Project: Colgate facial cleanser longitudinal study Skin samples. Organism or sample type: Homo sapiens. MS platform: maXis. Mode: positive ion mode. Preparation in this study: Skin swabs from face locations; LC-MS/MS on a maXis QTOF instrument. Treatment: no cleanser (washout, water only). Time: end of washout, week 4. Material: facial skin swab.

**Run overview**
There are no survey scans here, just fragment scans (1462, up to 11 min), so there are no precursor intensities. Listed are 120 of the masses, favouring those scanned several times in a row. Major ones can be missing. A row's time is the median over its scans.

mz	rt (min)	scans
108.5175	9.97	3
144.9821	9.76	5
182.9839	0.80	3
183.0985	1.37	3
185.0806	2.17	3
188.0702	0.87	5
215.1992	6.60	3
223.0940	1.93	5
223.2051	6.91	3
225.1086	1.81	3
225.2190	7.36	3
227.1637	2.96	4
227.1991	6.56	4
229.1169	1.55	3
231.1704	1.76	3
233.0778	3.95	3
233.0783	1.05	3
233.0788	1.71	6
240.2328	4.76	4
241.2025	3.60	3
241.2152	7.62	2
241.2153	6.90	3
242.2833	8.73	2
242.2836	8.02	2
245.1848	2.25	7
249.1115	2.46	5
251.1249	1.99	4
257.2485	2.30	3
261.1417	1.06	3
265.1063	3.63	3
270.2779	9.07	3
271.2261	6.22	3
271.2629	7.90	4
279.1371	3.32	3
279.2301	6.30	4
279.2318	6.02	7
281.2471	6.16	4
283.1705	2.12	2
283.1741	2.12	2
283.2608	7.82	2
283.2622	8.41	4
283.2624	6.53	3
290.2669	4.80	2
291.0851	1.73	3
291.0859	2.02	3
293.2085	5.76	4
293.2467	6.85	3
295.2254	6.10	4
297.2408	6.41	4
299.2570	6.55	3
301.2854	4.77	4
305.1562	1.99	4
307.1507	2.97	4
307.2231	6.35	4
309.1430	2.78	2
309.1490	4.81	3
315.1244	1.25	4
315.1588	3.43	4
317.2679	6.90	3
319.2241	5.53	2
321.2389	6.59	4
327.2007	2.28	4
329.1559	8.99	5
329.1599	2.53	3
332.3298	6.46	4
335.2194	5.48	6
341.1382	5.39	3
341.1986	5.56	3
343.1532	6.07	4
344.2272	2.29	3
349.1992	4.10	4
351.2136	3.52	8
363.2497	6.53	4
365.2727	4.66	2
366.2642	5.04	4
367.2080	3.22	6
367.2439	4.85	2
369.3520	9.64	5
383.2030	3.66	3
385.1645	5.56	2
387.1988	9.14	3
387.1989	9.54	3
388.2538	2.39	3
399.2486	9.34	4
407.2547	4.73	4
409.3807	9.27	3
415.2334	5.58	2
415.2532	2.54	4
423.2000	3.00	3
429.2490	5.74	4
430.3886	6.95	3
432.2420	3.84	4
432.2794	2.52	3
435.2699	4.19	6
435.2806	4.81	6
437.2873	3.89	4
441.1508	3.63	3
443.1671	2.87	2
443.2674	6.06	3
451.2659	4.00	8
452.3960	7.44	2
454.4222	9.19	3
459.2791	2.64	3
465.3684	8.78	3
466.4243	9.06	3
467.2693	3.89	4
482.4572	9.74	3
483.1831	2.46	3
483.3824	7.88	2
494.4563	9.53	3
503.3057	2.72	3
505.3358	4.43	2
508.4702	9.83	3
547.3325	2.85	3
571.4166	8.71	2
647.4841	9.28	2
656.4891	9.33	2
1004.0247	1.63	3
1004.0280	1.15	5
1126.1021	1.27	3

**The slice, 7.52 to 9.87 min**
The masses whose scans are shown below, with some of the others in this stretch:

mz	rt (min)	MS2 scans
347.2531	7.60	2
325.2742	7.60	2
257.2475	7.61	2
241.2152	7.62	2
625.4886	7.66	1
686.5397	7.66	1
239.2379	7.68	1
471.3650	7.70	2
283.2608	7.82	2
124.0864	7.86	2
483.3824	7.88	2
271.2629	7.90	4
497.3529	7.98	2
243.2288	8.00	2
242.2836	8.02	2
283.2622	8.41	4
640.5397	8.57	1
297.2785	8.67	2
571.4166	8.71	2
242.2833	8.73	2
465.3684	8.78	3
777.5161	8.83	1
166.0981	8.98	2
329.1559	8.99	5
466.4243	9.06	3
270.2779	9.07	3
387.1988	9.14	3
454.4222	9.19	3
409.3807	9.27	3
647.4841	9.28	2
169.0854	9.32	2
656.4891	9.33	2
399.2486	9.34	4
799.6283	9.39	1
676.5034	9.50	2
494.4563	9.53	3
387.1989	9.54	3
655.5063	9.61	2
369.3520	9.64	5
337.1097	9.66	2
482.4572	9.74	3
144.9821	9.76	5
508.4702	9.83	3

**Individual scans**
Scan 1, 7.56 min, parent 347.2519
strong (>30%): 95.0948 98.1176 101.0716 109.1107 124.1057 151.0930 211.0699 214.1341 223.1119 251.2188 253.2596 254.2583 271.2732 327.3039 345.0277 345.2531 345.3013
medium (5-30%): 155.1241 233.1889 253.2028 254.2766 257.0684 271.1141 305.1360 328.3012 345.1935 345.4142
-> Tentative composition C20H36NaO3+. This ion alone may not settle the call.

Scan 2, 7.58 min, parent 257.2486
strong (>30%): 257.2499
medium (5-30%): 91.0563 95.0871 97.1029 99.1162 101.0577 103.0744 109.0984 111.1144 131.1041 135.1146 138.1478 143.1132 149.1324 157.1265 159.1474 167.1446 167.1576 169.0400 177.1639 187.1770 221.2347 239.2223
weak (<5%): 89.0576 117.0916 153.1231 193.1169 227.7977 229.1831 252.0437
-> Low-mass fragments fit 117.0916 C6H13O2+, 99.1162 C7H15+. Formula: undetermined. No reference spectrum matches.

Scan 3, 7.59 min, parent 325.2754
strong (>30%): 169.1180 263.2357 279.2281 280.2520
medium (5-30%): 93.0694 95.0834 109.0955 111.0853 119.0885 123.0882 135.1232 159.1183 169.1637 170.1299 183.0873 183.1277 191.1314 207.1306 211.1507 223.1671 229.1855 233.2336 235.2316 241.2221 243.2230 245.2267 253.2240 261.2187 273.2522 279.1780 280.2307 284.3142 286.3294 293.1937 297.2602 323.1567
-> Composition C20H37O3+; not identified further. This scan alone may not settle the call. Much of the strong signal is not assigned to this ion.

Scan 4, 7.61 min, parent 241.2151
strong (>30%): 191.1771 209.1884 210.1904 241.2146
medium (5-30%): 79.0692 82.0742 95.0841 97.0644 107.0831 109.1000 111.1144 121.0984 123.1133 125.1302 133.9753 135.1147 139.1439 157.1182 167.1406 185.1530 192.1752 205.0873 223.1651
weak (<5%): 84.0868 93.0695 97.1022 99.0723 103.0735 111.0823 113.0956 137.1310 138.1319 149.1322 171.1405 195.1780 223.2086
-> Composition C15H29O2+; not identified further. This scan alone may not settle the call.

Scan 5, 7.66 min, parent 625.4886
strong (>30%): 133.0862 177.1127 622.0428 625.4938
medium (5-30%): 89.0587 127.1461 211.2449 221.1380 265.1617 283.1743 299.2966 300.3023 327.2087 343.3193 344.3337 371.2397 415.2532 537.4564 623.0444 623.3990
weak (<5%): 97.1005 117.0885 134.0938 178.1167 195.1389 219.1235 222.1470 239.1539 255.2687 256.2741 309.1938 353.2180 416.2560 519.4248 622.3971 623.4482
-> Low-mass fragments fit 97.1005 C7H13+, 89.0587 C4H9O2+. Possible markers: 89.0587 (polyethylene glycol unit). Formula: undetermined. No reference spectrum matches.

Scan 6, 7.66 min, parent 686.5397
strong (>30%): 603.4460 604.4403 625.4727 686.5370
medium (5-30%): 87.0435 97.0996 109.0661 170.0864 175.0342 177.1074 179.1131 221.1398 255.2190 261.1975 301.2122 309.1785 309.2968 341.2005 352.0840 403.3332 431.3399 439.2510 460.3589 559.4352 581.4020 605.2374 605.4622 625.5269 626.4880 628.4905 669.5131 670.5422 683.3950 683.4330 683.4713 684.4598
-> Tentative composition C35H76NO11+. This scan alone may not settle the call.

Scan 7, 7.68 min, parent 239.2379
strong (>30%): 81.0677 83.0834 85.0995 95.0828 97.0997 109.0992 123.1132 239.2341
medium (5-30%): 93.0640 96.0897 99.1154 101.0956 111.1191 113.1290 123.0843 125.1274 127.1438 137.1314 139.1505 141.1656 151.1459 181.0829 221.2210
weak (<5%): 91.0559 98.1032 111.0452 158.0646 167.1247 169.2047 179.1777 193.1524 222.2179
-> Composition C16H31O+; not identified further. This scan alone may not settle the call. Much of the strong signal is not assigned to this ion.

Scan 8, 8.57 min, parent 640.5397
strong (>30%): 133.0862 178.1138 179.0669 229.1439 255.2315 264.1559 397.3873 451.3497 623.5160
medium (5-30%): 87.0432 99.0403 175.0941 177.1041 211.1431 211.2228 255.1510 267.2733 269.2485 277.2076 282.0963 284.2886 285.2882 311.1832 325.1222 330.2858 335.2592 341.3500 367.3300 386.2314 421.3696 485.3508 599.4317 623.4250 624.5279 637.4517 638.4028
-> Tentative composition C34H74NO9+. This scan alone may not settle the call.

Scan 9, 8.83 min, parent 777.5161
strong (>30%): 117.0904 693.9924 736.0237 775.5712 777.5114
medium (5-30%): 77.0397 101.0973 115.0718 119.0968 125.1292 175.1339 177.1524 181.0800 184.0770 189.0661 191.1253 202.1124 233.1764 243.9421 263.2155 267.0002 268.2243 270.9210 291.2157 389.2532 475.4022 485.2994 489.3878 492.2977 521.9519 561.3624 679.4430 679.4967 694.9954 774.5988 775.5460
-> Low-mass fragments fit 101.0973 C6H13O+, 77.0397 C6H5+. Formula: undetermined. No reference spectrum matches.

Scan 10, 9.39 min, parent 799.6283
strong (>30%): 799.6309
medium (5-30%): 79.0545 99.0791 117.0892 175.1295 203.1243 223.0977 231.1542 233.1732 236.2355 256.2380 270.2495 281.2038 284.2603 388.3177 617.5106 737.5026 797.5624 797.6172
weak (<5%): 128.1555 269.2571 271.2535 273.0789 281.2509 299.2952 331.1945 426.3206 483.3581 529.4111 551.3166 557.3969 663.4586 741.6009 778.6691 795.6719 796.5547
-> Low-mass fragments fit 79.0545 C6H7+. Formula: undetermined. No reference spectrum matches.

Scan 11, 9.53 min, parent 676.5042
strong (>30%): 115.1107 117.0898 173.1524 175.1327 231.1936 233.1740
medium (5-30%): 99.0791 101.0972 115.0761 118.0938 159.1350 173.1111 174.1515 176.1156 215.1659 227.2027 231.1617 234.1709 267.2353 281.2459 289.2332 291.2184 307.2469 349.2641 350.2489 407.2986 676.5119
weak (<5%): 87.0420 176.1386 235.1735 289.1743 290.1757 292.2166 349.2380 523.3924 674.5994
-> Low-mass fragments fit 115.0761 C6H11O2+, 101.0972 C6H13O+. Formula: undetermined. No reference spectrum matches.

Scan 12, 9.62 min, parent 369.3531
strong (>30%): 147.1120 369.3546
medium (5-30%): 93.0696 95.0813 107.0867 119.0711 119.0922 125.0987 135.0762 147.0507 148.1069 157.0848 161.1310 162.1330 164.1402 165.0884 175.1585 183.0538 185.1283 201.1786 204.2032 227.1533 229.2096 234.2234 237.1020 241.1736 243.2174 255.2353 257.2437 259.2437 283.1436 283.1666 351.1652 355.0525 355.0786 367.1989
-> Low-mass fragments fit 148.1069 C5H14N3O2+, 147.1120 C6H15N2O2+, 93.0696 C7H9+. Formula: undetermined. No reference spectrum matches.

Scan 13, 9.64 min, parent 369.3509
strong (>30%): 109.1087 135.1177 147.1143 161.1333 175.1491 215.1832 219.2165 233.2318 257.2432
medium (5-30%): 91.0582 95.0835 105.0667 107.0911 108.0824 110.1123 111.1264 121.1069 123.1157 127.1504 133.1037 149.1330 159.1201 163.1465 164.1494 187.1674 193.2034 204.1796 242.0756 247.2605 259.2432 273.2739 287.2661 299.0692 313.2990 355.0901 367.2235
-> Composition C27H45+; not identified further.

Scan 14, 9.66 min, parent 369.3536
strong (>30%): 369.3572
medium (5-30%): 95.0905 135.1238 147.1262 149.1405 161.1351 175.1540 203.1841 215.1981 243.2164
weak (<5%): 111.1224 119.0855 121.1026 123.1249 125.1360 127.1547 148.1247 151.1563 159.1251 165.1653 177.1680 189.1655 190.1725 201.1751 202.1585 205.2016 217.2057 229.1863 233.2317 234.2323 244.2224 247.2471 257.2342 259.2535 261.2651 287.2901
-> Low-mass fragments fit 149.1405 C5H17N4O+, 119.0855 C9H11+. Formula: undetermined. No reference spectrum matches.

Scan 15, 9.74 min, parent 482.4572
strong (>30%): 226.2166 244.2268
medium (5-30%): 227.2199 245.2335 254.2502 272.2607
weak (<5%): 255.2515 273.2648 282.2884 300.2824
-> Likely formula C30H59NO3 ([M+H]+, ion C30H60NO3+). This scan alone may not settle the call.
Assigned peaks: 244.2268 C14H30NO2+ | 226.2166 C14H28NO+

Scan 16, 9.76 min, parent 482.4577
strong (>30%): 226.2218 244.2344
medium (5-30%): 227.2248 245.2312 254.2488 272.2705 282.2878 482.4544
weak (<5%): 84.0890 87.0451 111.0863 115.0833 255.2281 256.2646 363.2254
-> Composition C30H60NO3+; not identified further. This scan alone may not settle the call. Much of the strong signal is not assigned to this ion.

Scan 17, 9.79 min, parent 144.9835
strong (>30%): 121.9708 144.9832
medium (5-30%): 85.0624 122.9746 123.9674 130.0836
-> Tentative composition C5H2N2NaS+. This scan alone may not settle the call. Much of the strong signal is not assigned to this ion.

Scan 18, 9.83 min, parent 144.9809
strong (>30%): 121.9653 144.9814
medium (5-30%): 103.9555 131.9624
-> Likely inorganic or metal-containing ion.

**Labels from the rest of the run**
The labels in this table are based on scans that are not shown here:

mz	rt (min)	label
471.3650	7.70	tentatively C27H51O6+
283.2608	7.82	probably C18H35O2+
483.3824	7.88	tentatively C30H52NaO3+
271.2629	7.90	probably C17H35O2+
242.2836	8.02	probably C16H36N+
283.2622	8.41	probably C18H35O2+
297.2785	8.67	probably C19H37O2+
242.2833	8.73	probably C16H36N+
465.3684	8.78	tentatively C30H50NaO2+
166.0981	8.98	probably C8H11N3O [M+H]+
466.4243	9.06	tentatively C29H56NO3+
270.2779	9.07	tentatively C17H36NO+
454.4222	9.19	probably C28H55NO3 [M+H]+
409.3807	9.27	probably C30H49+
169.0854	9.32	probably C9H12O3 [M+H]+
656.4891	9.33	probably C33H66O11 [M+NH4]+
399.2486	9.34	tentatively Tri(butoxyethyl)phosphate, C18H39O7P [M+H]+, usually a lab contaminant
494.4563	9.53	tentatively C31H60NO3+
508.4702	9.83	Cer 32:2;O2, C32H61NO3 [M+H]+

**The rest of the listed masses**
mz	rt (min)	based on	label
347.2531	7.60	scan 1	tentatively C20H36NaO3+
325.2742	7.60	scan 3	probably C20H37O3+ (the spectrum may be mixed)
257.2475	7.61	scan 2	no label
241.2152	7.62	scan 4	probably C15H29O2+
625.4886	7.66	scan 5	no label
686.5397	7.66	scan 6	tentatively C35H76NO11+
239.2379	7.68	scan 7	probably C16H31O+ (the spectrum may be mixed)
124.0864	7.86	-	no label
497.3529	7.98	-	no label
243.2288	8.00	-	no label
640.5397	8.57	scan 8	tentatively C34H74NO9+
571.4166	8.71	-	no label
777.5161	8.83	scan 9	no label
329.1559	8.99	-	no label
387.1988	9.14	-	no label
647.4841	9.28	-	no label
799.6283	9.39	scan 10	no label
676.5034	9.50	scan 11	no label
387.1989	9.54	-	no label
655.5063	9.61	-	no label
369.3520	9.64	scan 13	probably C27H45+
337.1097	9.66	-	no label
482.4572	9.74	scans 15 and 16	probably C30H59NO3 [M+H]+
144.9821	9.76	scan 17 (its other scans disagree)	tentatively C5H2N2NaS+ (the spectrum may be mixed)